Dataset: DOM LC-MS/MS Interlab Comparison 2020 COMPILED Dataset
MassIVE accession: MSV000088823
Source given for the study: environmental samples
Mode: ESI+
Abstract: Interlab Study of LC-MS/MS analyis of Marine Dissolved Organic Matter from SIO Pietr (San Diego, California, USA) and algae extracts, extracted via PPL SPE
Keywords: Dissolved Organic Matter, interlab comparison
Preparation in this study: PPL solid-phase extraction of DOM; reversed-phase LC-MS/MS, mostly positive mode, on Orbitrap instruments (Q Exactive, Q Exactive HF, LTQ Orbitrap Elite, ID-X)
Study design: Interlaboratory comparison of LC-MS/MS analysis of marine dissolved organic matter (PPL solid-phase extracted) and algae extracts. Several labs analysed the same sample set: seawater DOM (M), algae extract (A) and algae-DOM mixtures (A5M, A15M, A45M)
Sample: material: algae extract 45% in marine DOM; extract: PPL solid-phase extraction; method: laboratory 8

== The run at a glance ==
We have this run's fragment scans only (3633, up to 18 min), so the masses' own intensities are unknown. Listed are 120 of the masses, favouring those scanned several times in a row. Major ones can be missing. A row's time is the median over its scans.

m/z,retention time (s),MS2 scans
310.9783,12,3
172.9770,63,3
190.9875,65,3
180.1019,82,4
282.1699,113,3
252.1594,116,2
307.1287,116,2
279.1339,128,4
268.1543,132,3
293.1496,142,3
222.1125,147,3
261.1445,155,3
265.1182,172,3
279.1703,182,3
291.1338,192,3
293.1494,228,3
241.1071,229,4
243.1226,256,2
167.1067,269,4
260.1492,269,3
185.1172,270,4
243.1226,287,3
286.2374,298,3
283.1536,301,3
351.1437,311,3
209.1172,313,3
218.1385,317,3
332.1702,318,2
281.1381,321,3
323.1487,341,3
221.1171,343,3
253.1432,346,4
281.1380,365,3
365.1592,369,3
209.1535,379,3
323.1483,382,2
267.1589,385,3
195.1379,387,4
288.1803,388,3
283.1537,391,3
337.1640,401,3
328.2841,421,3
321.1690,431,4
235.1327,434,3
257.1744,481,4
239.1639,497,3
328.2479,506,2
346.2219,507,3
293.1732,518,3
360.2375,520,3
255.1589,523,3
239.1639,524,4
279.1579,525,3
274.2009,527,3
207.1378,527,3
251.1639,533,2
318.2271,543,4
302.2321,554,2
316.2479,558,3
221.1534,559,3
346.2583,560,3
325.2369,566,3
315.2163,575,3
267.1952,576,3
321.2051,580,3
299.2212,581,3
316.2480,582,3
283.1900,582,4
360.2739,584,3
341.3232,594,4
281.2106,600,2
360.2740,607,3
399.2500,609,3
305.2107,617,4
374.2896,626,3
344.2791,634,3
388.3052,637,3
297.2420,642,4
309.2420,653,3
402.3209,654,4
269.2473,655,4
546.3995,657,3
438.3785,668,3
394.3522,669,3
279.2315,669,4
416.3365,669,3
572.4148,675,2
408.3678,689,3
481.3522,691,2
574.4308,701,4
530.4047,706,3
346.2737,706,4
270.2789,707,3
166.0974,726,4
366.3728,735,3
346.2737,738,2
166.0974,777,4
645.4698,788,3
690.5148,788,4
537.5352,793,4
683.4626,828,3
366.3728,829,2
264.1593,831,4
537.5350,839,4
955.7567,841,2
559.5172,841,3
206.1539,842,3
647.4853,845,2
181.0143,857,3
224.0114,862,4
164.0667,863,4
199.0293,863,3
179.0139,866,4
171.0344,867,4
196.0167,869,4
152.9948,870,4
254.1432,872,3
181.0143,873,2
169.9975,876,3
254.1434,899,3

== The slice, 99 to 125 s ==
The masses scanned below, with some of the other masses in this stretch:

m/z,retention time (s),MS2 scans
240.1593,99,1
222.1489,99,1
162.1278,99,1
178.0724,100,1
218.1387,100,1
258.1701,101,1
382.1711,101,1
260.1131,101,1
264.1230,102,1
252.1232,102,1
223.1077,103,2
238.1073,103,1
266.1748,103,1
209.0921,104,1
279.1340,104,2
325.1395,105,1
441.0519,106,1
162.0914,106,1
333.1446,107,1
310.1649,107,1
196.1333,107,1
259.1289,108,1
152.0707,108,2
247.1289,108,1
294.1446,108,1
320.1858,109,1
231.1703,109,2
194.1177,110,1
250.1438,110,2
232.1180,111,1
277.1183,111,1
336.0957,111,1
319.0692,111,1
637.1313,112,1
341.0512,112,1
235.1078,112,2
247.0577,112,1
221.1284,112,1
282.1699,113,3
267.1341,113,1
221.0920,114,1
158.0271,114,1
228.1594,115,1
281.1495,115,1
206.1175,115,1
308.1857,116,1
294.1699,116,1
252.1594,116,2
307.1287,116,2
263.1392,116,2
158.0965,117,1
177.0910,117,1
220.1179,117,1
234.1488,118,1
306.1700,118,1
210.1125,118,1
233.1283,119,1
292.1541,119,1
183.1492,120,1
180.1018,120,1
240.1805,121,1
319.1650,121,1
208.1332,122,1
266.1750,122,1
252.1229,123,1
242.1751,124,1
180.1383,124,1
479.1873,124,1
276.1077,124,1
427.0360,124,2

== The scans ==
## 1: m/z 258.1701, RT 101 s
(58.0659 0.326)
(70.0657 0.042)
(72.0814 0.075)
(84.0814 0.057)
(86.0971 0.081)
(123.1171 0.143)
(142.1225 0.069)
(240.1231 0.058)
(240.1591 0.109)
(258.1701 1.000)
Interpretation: Ion C13H24NO4+, likely [M+H]+ of C13H23NO4; structure open.
Peak assignments: 58.0659: C3H8N+ | 70.0657: C4H8N+ | 72.0814: C4H10N+ | 84.0814: C5H10N+ | 86.0971: C5H12N+ | 123.1171: C9H15+ | 142.1225: C8H16NO+ | 240.1591: C13H22NO3+ loss of H2O | 258.1701: C13H24NO4+ precursor
Candidates for C13H23NO4 [M+H]+, with the chance of each: 49% 4-oxo-4-(2,2,6,6-tetramethylpiperidin-4-yl)oxybutanoic acid, CC1(C)CC(OC(=O)CCC(=O)O)CC(C)(C)N1 | 4% 4-oxo-4-(1,5,6,6-tetramethylpiperidin-2-yl)oxybutanoic acid, CC1CCC(OC(=O)CCC(=O)O)N(C)C1(C)C | 4% COC(=O)CC(=O)OC1CC(C)(C)NC(C)(C)C1 | 4% 4-oxo-4-(2,2,3,3-tetramethylpiperidin-1-yl)oxybutanoic acid, CC1(C)CCCN(OC(=O)CCC(=O)O)C1(C)C | 39% other

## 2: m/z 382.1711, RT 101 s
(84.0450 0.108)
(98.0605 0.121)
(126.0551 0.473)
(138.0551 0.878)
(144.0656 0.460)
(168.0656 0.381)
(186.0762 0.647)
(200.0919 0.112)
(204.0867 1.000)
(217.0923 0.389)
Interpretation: Ion C15H28NO10+, likely [M+H]+ of C15H27NO10; structure open. Class: Organooxygen compounds.
Peak assignments: 84.0450: C4H6NO+ | 98.0605: C5H8NO+ | 126.0551: C6H8NO2+ | 138.0551: C7H8NO2+ | 144.0656: C6H10NO3+ | 168.0656: C8H10NO3+ | 186.0762: C8H12NO4+ | 200.0919: C9H14NO4+ | 204.0867: C8H14NO5+

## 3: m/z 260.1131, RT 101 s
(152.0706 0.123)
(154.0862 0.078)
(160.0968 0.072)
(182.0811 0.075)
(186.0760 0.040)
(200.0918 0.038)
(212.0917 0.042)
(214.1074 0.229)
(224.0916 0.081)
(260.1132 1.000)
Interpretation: Ion C11H18NO6+, likely [M+H]+ of C11H17NO6; structure open. Class: Carboxylic acids and derivatives.
Peak assignments: 152.0706: C8H10NO2+ | 154.0862: C8H12NO2+ | 160.0968: C7H14NO3+ | 182.0811: C9H12NO3+ loss of C2H6O3 | 186.0760: C8H12NO4+ loss of C3H6O2 | 200.0918: C9H14NO4+ loss of C2H4O2 | 212.0917: C10H14NO4+ loss of CH4O2 | 214.1074: C10H16NO4+ loss of CH2O2 | 224.0916: C11H14NO4+ loss of 2 H2O | 260.1132: C11H18NO6+ precursor

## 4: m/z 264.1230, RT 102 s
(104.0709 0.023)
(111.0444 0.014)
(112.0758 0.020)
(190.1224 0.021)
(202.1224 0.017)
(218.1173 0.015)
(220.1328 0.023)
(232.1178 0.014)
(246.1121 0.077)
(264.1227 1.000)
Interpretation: Ion formula C14H18NO4+; adduct and structure open.
Peak assignments: 104.0709: C4H10NO2+ | 111.0444: C6H7O2+ | 112.0758: C6H10NO+ | 190.1224: C12H16NO+ loss of C2H2O3 | 202.1224: C13H16NO+ loss of CH2O3 | 218.1173: C13H16NO2+ loss of CH2O2 | 220.1328: C13H18NO2+ loss of CO2 | 246.1121: C14H16NO3+ loss of H2O | 264.1227: C14H18NO4+ precursor

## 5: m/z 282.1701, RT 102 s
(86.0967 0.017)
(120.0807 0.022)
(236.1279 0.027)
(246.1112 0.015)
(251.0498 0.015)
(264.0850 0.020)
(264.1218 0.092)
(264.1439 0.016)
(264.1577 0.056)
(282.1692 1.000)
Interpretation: Ion C15H24NO4+, likely [M+H]+ of C15H23NO4; structure open.

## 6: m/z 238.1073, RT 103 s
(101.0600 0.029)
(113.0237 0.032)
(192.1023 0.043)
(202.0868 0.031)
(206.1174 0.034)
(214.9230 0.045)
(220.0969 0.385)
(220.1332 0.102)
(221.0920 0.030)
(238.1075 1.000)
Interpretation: Ion formula C12H16NO4+; adduct and structure open.
Peak assignments: 101.0600: C5H9O2+ | 113.0237: C5H5O3+ | 192.1023: C11H14NO2+ loss of CH2O2 | 202.0868: C12H12NO2+ loss of 2 H2O | 220.0969: C12H14NO3+ loss of H2O | 238.1075: C12H16NO4+ precursor

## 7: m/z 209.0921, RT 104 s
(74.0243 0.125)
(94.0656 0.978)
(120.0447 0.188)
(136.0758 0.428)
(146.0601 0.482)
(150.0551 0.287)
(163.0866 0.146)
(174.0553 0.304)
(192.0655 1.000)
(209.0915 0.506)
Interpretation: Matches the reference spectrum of Kynurenine. Formula C10H12N2O3, ion [M+H]+, structure Nc1ccccc1C(=O)CC(N)C(=O)O. Belongs to Organic oxygen compounds > Organooxygen compounds.
Peak assignments: 74.0243: C2H4NO2+ | 94.0656: C6H8N+ (piece *c1ccccc1N) | 120.0447: C7H6NO+ (piece *C(=O)c1ccccc1N) | 136.0758: C8H10NO+ (piece *CC(=O)c1ccccc1N) | 146.0601: C9H8NO+ loss of CH5NO2 | 150.0551: C8H8NO2+ loss of C2H5NO | 163.0866: C9H11N2O+ loss of CH2O2 | 174.0553: C10H8NO2+ loss of H2O + NH3 | 192.0655: C10H10NO3+ loss of NH3 | 209.0915: C10H13N2O3+ precursor

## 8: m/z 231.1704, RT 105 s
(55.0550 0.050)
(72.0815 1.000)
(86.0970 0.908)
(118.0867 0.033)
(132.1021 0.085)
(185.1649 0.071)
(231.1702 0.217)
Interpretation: Putatively ValylIsoleucine (C11H22N2O3, [M+H]+): CCC(C)C(NC(=O)C(N)C(C)C)C(=O)O No standard was run, so an isomer is possible.
Peak assignments: 55.0550: C4H7+ | 72.0815: C4H10N+ | 86.0970: C5H12N+ | 132.1021: C6H14NO2+ loss of C5H9NO | 185.1649: C10H21N2O+ loss of CH2O2 | 231.1702: C11H23N2O3+ precursor

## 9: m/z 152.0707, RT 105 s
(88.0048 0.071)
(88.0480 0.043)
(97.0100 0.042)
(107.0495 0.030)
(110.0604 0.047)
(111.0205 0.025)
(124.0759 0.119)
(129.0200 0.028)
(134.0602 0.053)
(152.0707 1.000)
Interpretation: Ion formula C8H10NO2+; adduct and structure open.
Peak assignments: 107.0495: C7H7O+ loss of CH3NO | 110.0604: C6H8NO+ loss of C2H2O | 124.0759: C7H10NO+ loss of CO | 134.0602: C8H8NO+ loss of H2O | 152.0707: C8H10NO2+ precursor

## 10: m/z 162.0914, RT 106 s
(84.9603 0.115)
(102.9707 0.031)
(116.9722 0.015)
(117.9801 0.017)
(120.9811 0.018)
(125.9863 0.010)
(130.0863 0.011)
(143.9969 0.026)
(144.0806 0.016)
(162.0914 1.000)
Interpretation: Ion formula probably C10H12NO+. Another ion of the same compound would help confirm this.

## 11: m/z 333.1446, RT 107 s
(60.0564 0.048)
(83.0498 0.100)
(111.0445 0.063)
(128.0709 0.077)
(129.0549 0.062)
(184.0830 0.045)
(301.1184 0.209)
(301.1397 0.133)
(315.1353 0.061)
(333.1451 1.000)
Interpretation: Ion formula probably C17H21N2O5+.
Peak assignments: 83.0498: C5H7O+ | 111.0445: C6H7O2+ | 128.0709: C6H10NO2+ | 129.0549: C6H9O3+ | 301.1184: C16H17N2O4+ loss of CH4O | 315.1353: C17H19N2O4+ loss of H2O | 333.1451: C17H21N2O5+ precursor

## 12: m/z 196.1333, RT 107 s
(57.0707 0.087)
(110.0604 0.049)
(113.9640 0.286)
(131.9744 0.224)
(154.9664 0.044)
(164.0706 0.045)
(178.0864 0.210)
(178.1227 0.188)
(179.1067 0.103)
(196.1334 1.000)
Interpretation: Ion formula probably C11H18NO2+.

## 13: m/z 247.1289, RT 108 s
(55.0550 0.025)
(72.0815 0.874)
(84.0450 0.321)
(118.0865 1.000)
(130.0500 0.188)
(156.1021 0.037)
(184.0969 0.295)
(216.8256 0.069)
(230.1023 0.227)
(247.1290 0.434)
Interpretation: [M+H]+ of C10H18N2O5, probably gamma-glutamylvaline, CC(C)C(NC(=O)CCC(N)C(=O)O)C(=O)O. Class: Carboxylic acids and derivatives.
Peak assignments: 72.0815: C4H10N+ valine immonium | 84.0450: C4H6NO+ | 118.0865: C5H12NO2+ (piece *NC(C(=O)O)C(C)C) | 130.0500: C5H8NO3+ (piece *C(=O)CCC(N)C(=O)O) | 184.0969: C9H14NO3+ loss of CH5NO2 | 230.1023: C10H16NO5+ loss of NH3 | 247.1290: C10H19N2O5+ precursor
Candidates for C10H18N2O5 [M+H]+, with the chance of each: 71% gamma-glutamylvaline, CC(C)C(NC(=O)CCC(N)C(=O)O)C(=O)O | 4% 2-amino-5-[[(1S)-1-carboxybutyl]amino]-5-oxopentanoic acid, CCCC(NC(=O)CCC(N)C(=O)O)C(=O)O | 25% other

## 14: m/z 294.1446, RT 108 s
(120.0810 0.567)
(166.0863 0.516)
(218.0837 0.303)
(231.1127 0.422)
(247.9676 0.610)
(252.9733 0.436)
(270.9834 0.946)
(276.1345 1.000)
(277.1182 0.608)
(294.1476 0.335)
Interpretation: Tentatively Gln-Phe, NC(=O)CCC(N)C(=O)NC(Cc1ccccc1)C(=O)O or a related isomer (C14H19N3O4, [M+H]+). Class: Carboxylic acids and derivatives.
Peak assignments: 120.0810: C8H10N+ | 166.0863: C9H12NO2+ | 231.1127: C13H15N2O2+ loss of CH5NO2 | 276.1345: C14H18N3O3+ loss of H2O | 277.1182: C14H17N2O4+ loss of NH3 | 294.1476: C14H20N3O4+ precursor
Candidates for C14H19N3O4 [M+H]+, with the chance of each: 42% Gln-Phe, NC(=O)CCC(N)C(=O)NC(Cc1ccccc1)C(=O)O | 58% other

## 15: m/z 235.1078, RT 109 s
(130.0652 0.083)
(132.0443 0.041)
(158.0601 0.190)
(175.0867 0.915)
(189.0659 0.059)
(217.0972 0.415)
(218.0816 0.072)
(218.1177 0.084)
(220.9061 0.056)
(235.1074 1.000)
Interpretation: Ion C12H15N2O3+, likely [M+H]+ of C12H14N2O3; structure open.
Peak assignments: 130.0652: C9H8N+ | 132.0443: C8H6NO+ | 158.0601: C10H8NO+ loss of C2H7NO2 | 175.0867: C10H11N2O+ loss of C2H4O2 | 189.0659: C10H9N2O2+ loss of C2H6O | 217.0972: C12H13N2O2+ loss of H2O | 218.0816: C12H12NO3+ loss of NH3 | 235.1074: C12H15N2O3+ precursor
Candidates for C12H14N2O3 [M+H]+, with the chance of each: 15% COC(=O)C(N)CC1C(=O)Nc2ccccc21 (in silico) | 5% COC(=O)CC1c2ccccc2NC(=O)C1N | 5% COC(=O)C1CC2c3ccccc3NOC2N1 | 5% COC(=O)C1CC2(O)c3ccccc3NC2N1 | 70% other

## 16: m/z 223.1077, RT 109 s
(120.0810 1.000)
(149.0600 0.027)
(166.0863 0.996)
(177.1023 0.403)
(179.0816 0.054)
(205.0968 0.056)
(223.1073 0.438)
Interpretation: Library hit: Glycyl-L-phenylalanine; C11H14N2O3; [M+H]+; NCC(=O)NC(Cc1ccccc1)C(=O)O. Compound class: Organic acids and derivatives / Carboxylic acids and derivatives.
Peak assignments: 120.0810: C8H10N+ phenylalanine immonium | 149.0600: C9H9O2+ (piece *C(Cc1ccccc1)C(=O)O) | 166.0863: C9H12NO2+ (piece *NC(Cc1ccccc1)C(=O)O) | 177.1023: C10H13N2O+ loss of CH2O2 | 205.0968: C11H13N2O2+ loss of H2O | 223.1073: C11H15N2O3+ precursor

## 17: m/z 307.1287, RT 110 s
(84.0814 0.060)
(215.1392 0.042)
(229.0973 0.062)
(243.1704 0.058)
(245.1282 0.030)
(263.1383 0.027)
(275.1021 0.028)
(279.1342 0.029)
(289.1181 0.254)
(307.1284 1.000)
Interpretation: Ion formula C15H19N2O5+; adduct and structure open.
Peak assignments: 84.0814: C5H10N+ | 229.0973: C13H13N2O2+ loss of C2H6O3 | 245.1282: C14H17N2O2+ loss of CH2O3 | 275.1021: C14H15N2O4+ loss of CH4O | 279.1342: C14H19N2O4+ loss of CO | 289.1181: C15H17N2O4+ loss of H2O | 307.1284: C15H19N2O5+ precursor

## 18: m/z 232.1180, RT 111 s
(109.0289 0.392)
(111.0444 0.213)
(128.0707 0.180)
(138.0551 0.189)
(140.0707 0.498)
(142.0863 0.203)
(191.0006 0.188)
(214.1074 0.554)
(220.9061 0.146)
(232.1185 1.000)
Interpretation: Ion formula probably C10H18NO5+.
Peak assignments: 109.0289: C6H5O2+ | 111.0444: C6H7O2+ | 128.0707: C6H10NO2+ | 138.0551: C7H8NO2+ | 140.0707: C7H10NO2+ loss of C3H8O3 | 142.0863: C7H12NO2+ loss of C3H6O3 | 214.1074: C10H16NO4+ loss of H2O | 232.1185: C10H18NO5+ precursor

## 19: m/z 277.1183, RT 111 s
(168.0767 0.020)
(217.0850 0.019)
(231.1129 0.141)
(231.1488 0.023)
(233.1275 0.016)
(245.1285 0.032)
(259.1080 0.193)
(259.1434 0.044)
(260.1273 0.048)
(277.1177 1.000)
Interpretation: Appears at about the same time as scan 14, and together they fit one molecule, C14H19N3O4, as [M+H]+ there and [M+H-NH3]+ here. So this ion is probably C14H17N2O4+.
Peak assignments: 231.1129: C13H15N2O2+ loss of CH2O2 | 259.1080: C14H15N2O3+ loss of H2O | 277.1177: C14H17N2O4+ precursor

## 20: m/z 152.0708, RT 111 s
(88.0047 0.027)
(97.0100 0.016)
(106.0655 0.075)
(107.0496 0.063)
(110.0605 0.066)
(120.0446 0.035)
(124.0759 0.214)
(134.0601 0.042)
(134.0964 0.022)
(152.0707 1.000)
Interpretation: Ion formula C8H10NO2+; adduct and structure open.
Peak assignments: 106.0655: C7H8N+ loss of CH2O2 | 107.0496: C7H7O+ loss of CH3NO | 110.0605: C6H8NO+ loss of C2H2O | 120.0446: C7H6NO+ loss of CH4O | 124.0759: C7H10NO+ loss of CO | 134.0601: C8H8NO+ loss of H2O | 152.0707: C8H10NO2+ precursor

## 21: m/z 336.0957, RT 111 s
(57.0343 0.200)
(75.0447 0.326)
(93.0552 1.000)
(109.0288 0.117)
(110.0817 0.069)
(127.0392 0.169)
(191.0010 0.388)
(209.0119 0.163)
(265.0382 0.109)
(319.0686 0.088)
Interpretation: Tentatively O=S(=O)(O)CC1OC(OCC(O)CO)C(O)C(O)C1O or a related isomer (C9H18O10S, [M+NH4]+).
Peak assignments: 57.0343: C3H5O+ | 75.0447: C3H7O2+ | 93.0552: C3H9O3+ | 109.0288: C6H5O2+ | 127.0392: C6H7O3+ | 191.0010: C6H7O5S+ | 209.0119: C6H9O6S+ | 265.0382: C9H13O7S+
Candidates for C9H18O10S [M+NH4]+, with the chance of each: 40% O=S(=O)(O)CC1OC(OCC(O)CO)C(O)C(O)C1O | 9% O=S(=O)(O)CC1OC(OC(CO)CO)C(O)C(O)C1O | 51% other

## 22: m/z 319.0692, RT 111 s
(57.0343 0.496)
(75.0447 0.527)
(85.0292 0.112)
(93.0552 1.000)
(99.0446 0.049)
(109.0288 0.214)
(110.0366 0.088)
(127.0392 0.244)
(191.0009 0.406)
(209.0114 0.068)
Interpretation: Appears at about the same time as scan 21, and the two masses fit one molecule, C9H18O10S, as [M+NH4]+ there and [M+H]+ here. Tentatively O=S(=O)(O)CC1OC(OCC(O)CO)C(O)C(O)C1O or a related isomer (C9H18O10S, [M+H]+).
Peak assignments: 57.0343: C3H5O+ | 75.0447: C3H7O2+ | 85.0292: C4H5O2+ | 93.0552: C3H9O3+ | 99.0446: C5H7O2+ | 109.0288: C6H5O2+ | 127.0392: C6H7O3+ | 191.0009: C6H7O5S+ | 209.0114: C6H9O6S+
Candidates for C9H18O10S [M+H]+, with the chance of each: 30% O=S(=O)(O)CC1OC(OCC(O)CO)C(O)C(O)C1O | 12% O=S(=O)(O)CC1OC(OC(CO)CO)C(O)C(O)C1O | 58% other

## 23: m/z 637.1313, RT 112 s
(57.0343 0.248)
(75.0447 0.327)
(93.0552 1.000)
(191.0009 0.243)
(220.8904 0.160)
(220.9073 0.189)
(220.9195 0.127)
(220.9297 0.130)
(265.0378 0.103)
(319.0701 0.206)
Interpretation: Appears at about the same time as scan 21, and the two masses fit one molecule, C9H18O10S, as [M+NH4]+ there and [2M+H]+ here. That would make the ion C18H37O20S2+.
Peak assignments: 57.0343: C3H5O+ | 75.0447: C3H7O2+ | 93.0552: C3H9O3+ | 191.0009: C6H7O5S+ | 265.0378: C9H13O7S+ | 319.0701: C9H19O10S+

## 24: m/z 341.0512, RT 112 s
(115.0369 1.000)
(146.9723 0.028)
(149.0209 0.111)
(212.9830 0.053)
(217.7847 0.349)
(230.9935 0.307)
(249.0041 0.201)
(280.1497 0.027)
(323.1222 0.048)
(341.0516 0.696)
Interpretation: Comes out with scan 21, and together they fit one molecule, C9H18O10S, as [M+NH4]+ there and [M+Na]+ here. Tentatively O=S(=O)(O)CC1OC(OCC(O)CO)C(O)C(O)C1O or a related isomer (C9H18O10S, [M+Na]+).
Peak assignments: 115.0369: C3H8NaO3+ | 249.0041: C6H10NaO7S+ loss of C3H8O3 | 341.0516: C9H18NaO10S+ precursor
Candidates for C9H18O10S [M+Na]+, with the chance of each: 40% O=S(=O)(O)CC1OC(OCC(O)CO)C(O)C(O)C1O | 13% O=S(=O)(O)CC1OC(OC(CO)CO)C(O)C(O)C1O | 47% other

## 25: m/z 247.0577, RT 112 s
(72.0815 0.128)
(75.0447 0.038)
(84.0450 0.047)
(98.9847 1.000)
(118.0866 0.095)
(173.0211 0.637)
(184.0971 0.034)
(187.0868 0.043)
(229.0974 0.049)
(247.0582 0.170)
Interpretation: Tentatively glycero-3-phospho-(1'-glycerol), O=P(O)(OCC(O)CO)OCC(O)CO or a related isomer (C6H15O8P, [M+H]+).
Peak assignments: 98.9847: H4O4P+ | 173.0211: C3H10O6P+ loss of C3H6O2 | 247.0582: C6H16O8P+ precursor
Candidates for C6H15O8P [M+H]+, with the chance of each: 32% glycero-3-phospho-(1'-glycerol), O=P(O)(OCC(O)CO)OCC(O)CO | 8% bis(1,3-dihydroxypropan-2-yl) hydrogen phosphate, O=P(O)(OC(CO)CO)OC(CO)CO | 5% O=P(O)(OCC(O)CO)OC(CO)CO | 55% other

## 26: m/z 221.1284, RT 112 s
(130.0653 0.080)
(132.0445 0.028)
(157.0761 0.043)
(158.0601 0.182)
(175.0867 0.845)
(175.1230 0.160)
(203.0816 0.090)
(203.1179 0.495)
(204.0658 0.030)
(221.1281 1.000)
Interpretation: Ion formula C12H17N2O2+; adduct and structure open.
Peak assignments: 130.0653: C9H8N+ loss of C3H9NO2 | 157.0761: C10H9N2+ | 158.0601: C10H8NO+ | 175.0867: C10H11N2O+ loss of C2H6O | 175.1230: C11H15N2+ loss of CH2O2 | 203.1179: C12H15N2O+ loss of H2O | 221.1281: C12H17N2O2+ precursor

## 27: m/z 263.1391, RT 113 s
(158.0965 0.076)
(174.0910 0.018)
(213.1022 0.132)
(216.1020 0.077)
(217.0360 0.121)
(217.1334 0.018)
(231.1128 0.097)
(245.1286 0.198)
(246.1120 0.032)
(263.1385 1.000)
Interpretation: Ion C14H19N2O3+, likely [M+H]+ of C14H18N2O3; structure open.
Peak assignments: 158.0965: C11H12N+ | 174.0910: C11H12NO+ loss of C3H7NO2 | 213.1022: C13H13N2O+ | 216.1020: C13H14NO2+ loss of CH5NO | 217.1334: C13H17N2O+ loss of CH2O2 | 231.1128: C13H15N2O2+ loss of CH4O | 245.1286: C14H17N2O2+ loss of H2O | 246.1120: C14H16NO3+ loss of NH3 | 263.1385: C14H19N2O3+ precursor

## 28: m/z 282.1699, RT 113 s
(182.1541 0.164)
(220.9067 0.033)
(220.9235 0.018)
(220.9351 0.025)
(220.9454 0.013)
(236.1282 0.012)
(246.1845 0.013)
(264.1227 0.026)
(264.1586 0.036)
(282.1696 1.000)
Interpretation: Ion formula C15H24NO4+; adduct and structure open.
Peak assignments: 182.1541: C11H20NO+ | 236.1282: C13H18NO3+ loss of C2H6O | 282.1696: C15H24NO4+ precursor

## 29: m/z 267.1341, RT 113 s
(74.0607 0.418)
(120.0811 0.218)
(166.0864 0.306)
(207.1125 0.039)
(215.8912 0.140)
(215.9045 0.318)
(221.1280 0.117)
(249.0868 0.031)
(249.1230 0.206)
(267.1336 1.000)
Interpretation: Likely H-Thr-Phe-OH, CC(O)C(N)C(=O)NC(Cc1ccccc1)C(=O)O or a close isomer (C13H18N2O4, [M+H]+). Class: Carboxylic acids and derivatives.
Peak assignments: 74.0607: C3H8NO+ | 120.0811: C8H10N+ | 166.0864: C9H12NO2+ | 207.1125: C11H15N2O2+ loss of C2H4O2 | 221.1280: C12H17N2O2+ loss of CH2O2 | 249.1230: C13H17N2O3+ loss of H2O | 267.1336: C13H19N2O4+ precursor

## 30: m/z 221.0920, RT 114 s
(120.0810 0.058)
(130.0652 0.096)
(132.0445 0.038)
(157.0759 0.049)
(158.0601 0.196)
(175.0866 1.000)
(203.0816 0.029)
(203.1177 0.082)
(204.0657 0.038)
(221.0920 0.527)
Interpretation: Ion C11H13N2O3+, likely [M+H]+ of C11H12N2O3; structure open. Class: Indoles and derivatives.
Peak assignments: 120.0810: C8H10N+ | 130.0652: C9H8N+ loss of C2H5NO3 | 157.0759: C10H9N2+ loss of CH2O2 + H2O | 158.0601: C10H8NO+ loss of CH5NO2 | 175.0866: C10H11N2O+ loss of CH2O2 | 221.0920: C11H13N2O3+ precursor
Candidates for C11H12N2O3 [M+H]+, with the chance of each: 51% Oxindolylalanine, NC(CC1C(=O)Nc2ccccc21)C(=O)O | 4% O=C(O)C1CC2c3ccccc3NOC2N1 | 4% 2-(3-amino-2-oxo-3,4-dihydro-1H-quinolin-4-yl)acetic acid, NC1C(=O)Nc2ccccc2C1CC(=O)O | 3% O=C(O)C1CC2(O)c3ccccc3NC2N1 | 38% other

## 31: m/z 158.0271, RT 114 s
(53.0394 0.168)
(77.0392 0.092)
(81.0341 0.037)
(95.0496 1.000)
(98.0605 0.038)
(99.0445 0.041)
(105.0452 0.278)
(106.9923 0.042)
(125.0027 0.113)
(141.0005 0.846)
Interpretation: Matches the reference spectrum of Benzenesulfonamide. Formula C6H7NO2S, ion [M+H]+, structure N=S(=O)(O)c1ccccc1.
Peak assignments: 53.0394: C4H5+ | 77.0392: C6H5+ phenyl | 81.0341: C5H5O+ loss of CH3NOS | 95.0496: C6H7O+ loss of HNOS | 141.0005: C6H5O2S+ loss of NH3

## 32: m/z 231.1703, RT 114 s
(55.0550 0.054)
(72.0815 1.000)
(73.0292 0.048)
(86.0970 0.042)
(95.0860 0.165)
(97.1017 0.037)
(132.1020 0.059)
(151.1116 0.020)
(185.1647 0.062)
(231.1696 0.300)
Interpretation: Ion C11H23N2O3+, likely [M+H]+ of C11H22N2O3; structure open.
Peak assignments: 55.0550: C4H7+ | 72.0815: C4H10N+ | 73.0292: C3H5O2+ | 86.0970: C5H12N+ | 95.0860: C7H11+ | 132.1020: C6H14NO2+ loss of C5H9NO | 185.1647: C10H21N2O+ loss of CH2O2 | 231.1696: C11H23N2O3+ precursor
Candidates for C11H22N2O3 [M+H]+, with the chance of each: 8% Valylleucine, CC(C)CC(NC(=O)C(N)C(C)C)C(=O)O | 5% ValylIsoleucine, CCC(C)C(NC(=O)C(N)C(C)C)C(=O)O | 87% other

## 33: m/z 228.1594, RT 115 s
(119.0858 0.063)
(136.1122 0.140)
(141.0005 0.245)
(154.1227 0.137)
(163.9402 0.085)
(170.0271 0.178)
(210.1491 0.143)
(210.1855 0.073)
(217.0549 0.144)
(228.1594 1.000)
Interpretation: Ion C12H22NO3+, likely [M+H]+ of C12H21NO3; structure open.

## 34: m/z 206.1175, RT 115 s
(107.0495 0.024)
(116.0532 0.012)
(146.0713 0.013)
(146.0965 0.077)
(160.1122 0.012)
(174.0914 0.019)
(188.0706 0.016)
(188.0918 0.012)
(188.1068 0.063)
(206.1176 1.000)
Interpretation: Ion formula C12H16NO2+; adduct and structure open.
Peak assignments: 107.0495: C7H7O+ loss of C5H9NO | 146.0965: C10H12N+ loss of C2H4O2 | 160.1122: C11H14N+ loss of CH2O2 | 174.0914: C11H12NO+ loss of CH4O | 188.1068: C12H14NO+ loss of H2O | 206.1176: C12H16NO2+ precursor

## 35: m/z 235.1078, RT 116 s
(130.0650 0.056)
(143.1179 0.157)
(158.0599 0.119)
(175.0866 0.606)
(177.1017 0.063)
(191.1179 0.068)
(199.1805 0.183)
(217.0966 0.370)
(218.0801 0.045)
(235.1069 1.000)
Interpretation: Ion formula C12H15N2O3+; adduct and structure open.
Peak assignments: 130.0650: C9H8N+ | 158.0599: C10H8NO+ loss of C2H7NO2 | 175.0866: C10H11N2O+ loss of C2H4O2 | 177.1017: C10H13N2O+ loss of C2H2O2 | 191.1179: C11H15N2O+ loss of CO2 | 235.1069: C12H15N2O3+ precursor

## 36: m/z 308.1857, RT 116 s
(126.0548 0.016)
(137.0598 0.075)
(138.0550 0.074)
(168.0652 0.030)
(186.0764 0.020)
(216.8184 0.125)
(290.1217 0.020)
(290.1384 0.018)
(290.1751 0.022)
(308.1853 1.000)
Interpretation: Ion formula probably C17H26NO4+.
Peak assignments: 126.0548: C6H8NO2+ | 137.0598: C8H9O2+ | 138.0550: C7H8NO2+ | 168.0652: C8H10NO3+ | 186.0764: C8H12NO4+ | 290.1751: C17H24NO3+ loss of H2O | 308.1853: C17H26NO4+ precursor
Candidates for C17H25NO4 [M+H]+, with the chance of each: 10% Ibopamine, CNCCc1ccc(OC(=O)C(C)C)c(OC(=O)C(C)C)c1 | 90% other

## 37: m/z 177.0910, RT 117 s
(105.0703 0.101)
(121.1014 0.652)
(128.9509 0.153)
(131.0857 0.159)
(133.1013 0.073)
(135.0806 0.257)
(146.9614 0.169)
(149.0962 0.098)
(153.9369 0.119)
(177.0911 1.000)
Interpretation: Ion formula C11H13O2+; adduct and structure open.
Peak assignments: 105.0703: C8H9+ loss of C3H4O2 | 121.1014: C9H13+ loss of C2O2 | 131.0857: C10H11+ loss of CH2O2 | 133.1013: C10H13+ loss of CO2 | 135.0806: C9H11O+ loss of C2H2O | 149.0962: C10H13O+ loss of CO | 177.0911: C11H13O2+ precursor

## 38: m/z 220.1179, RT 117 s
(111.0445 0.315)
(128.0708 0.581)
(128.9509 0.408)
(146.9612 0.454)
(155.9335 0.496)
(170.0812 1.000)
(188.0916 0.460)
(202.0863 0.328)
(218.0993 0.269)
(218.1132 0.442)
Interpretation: Ion C9H18NO5+, likely [M+H]+ of C9H17NO5; structure open.

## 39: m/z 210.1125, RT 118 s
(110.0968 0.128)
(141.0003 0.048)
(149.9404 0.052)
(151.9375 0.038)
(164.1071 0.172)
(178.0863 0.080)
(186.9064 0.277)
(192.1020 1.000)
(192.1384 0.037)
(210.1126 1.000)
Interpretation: Ion C11H16NO3+, likely [M+H]+ of C11H15NO3; structure open.
Peak assignments: 110.0968: C7H12N+ | 164.1071: C10H14NO+ loss of CH2O2 | 178.0863: C10H12NO2+ loss of CH4O | 192.1020: C11H14NO2+ loss of H2O | 210.1126: C11H16NO3+ precursor

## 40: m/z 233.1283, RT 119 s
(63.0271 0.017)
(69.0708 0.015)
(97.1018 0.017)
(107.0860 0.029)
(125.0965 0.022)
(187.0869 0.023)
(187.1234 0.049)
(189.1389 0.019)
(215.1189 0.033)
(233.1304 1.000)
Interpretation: Ion formula C13H17N2O2+; adduct and structure open.
Peak assignments: 69.0708: C5H9+ | 97.1018: C7H13+ | 107.0860: C8H11+ | 125.0965: C8H13O+ | 187.0869: C11H11N2O+ loss of C2H6O | 187.1234: C12H15N2+ loss of CH2O2 | 189.1389: C12H17N2+ loss of CO2 | 215.1189: C13H15N2O+ loss of H2O | 233.1304: C13H17N2O2+ precursor

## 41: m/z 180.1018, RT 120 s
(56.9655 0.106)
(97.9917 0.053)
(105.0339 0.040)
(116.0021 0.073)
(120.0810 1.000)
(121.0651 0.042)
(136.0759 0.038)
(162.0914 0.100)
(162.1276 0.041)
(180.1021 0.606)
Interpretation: Ion formula C10H14NO2+; adduct and structure open.
Peak assignments: 120.0810: C8H10N+ loss of C2H4O2 | 121.0651: C8H9O+ loss of C2H5NO | 162.0914: C10H12NO+ loss of H2O | 180.1021: C10H14NO2+ precursor

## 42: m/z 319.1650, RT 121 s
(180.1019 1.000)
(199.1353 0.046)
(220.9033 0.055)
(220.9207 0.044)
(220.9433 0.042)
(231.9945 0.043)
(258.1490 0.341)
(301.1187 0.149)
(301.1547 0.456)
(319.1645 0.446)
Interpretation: Ion C17H23N2O4+, likely [M+H]+ of C17H22N2O4; structure open. Class: Pyrroles.
Peak assignments: 180.1019: C10H14NO2+ | 258.1490: C16H20NO2+ loss of CH3NO2 | 301.1547: C17H21N2O3+ loss of H2O | 319.1645: C17H23N2O4+ precursor
Candidates for C17H22N2O4 [M+H]+, with the chance of each: 15% Cc1c(C(=O)O)[nH]c(C(C)(C)c2[nH]c(C(=O)O)c(C)c2C)c1C | 85% other

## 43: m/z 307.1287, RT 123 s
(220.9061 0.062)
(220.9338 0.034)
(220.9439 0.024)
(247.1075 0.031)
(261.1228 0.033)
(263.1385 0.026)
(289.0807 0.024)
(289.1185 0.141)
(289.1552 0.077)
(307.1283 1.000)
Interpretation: Ion formula C15H19N2O5+; adduct and structure open.
Peak assignments: 247.1075: C13H15N2O3+ loss of C2H4O2 | 261.1228: C14H17N2O3+ loss of CH2O2 | 263.1385: C14H19N2O3+ loss of CO2 | 289.1185: C15H17N2O4+ loss of H2O | 307.1283: C15H19N2O5+ precursor

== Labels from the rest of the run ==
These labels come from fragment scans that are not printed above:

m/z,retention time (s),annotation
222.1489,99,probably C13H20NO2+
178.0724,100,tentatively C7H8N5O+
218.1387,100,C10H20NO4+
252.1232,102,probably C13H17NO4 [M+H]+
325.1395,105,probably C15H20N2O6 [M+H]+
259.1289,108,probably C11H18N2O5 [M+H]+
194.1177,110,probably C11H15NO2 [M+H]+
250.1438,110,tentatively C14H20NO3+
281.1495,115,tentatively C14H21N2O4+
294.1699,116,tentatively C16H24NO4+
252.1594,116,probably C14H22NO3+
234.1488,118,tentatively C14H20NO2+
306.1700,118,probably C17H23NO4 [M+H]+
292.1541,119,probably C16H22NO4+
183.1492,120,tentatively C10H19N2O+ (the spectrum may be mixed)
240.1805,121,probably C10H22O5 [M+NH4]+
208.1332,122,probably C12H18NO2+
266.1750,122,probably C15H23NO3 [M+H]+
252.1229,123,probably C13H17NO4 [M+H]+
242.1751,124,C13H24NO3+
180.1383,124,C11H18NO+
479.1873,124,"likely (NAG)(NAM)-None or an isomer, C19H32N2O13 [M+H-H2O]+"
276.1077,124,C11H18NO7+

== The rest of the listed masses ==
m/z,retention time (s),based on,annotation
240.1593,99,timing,probably [M+H-H2O]+ of the molecule that gives 258.1701 (C13H23NO4)
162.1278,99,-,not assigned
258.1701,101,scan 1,probably C13H23NO4 [M+H]+
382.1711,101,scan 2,probably C15H27NO10 [M+H]+
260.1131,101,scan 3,probably C11H17NO6 [M+H]+
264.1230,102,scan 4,C14H18NO4+
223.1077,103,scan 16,"putatively Glycyl-L-phenylalanine, C11H14N2O3 [M+H]+"
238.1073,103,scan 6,C12H16NO4+
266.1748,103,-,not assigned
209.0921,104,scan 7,"putatively Kynurenine, C10H12N2O3 [M+H]+"
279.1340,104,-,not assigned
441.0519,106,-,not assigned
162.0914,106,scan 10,tentatively C10H12NO+
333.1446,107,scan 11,tentatively C17H21N2O5+
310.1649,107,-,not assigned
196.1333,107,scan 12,tentatively C11H18NO2+
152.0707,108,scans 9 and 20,C8H10NO2+
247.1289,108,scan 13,"likely gamma-glutamylvaline, C10H18N2O5 [M+H]+"
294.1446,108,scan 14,"tentatively Gln-Phe or an isomer, C14H19N3O4 [M+H]+"
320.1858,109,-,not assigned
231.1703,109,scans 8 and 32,"putatively ValylIsoleucine or an isomer, C11H22N2O3 [M+H]+"
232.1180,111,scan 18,tentatively C10H18NO5+
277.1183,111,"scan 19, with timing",probably [M+H-NH3]+ of the molecule that gives 294.1446 (tentatively Gln-Phe or an isomer)
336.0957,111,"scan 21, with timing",probably [M+NH4]+ of the molecule that gives 319.0692 (tentatively O=S(=O)(O)CC1OC(OCC(O)CO)C(O)C(O)C1O or an isomer)
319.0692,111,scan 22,"tentatively O=S(=O)(O)CC1OC(OCC(O)CO)C(O)C(O)C1O or an isomer, C9H18O10S [M+H]+"
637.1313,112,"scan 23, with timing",probably [2M+H]+ of the molecule that gives 319.0692 (tentatively O=S(=O)(O)CC1OC(OCC(O)CO)C(O)C(O)C1O or an isomer)
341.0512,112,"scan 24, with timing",probably [M+Na]+ of the molecule that gives 319.0692 (tentatively O=S(=O)(O)CC1OC(OCC(O)CO)C(O)C(O)C1O or an isomer)
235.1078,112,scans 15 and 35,probably C12H14N2O3 [M+H]+
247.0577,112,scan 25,"tentatively glycero-3-phospho-(1'-glycerol) or an isomer, C6H15O8P [M+H]+"
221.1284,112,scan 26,C12H17N2O2+
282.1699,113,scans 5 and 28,probably C15H23NO4 [M+H]+
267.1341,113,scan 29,"likely H-Thr-Phe-OH or an isomer, C13H18N2O4 [M+H]+"
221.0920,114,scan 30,probably C11H12N2O3 [M+H]+
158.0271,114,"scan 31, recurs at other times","putatively Benzenesulfonamide, C6H7NO2S [M+H]+ (perhaps background, or a peak's tail)"
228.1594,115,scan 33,probably C12H21NO3 [M+H]+
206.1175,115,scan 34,C12H16NO2+
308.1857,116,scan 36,tentatively C17H26NO4+
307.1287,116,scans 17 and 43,C15H19N2O5+
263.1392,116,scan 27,probably C14H18N2O3 [M+H]+
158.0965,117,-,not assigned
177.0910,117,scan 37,C11H13O2+
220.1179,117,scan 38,probably C9H17NO5 [M+H]+
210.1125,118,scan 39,probably C11H15NO3 [M+H]+
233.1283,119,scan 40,C13H17N2O2+
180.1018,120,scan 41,C10H14NO2+
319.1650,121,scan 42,probably C17H22N2O4 [M+H]+
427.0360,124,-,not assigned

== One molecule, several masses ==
- At 101 s, 2 masses probably come from one molecule, C13H23NO4: 258.1701 [M+H]+ and 240.1593 [M+H-H2O]+.
- At 108 s, 2 masses probably come from one molecule, tentatively Gln-Phe or an isomer (C14H19N3O4): 294.1446 [M+H]+ and 277.1183 [M+H-NH3]+.
- At 111 s, 4 masses probably come from one molecule, tentatively O=S(=O)(O)CC1OC(OCC(O)CO)C(O)C(O)C1O or an isomer (C9H18O10S): 319.0692 [M+H]+, 341.0512 [M+Na]+, 336.0957 [M+NH4]+ and 637.1313 [2M+H]+.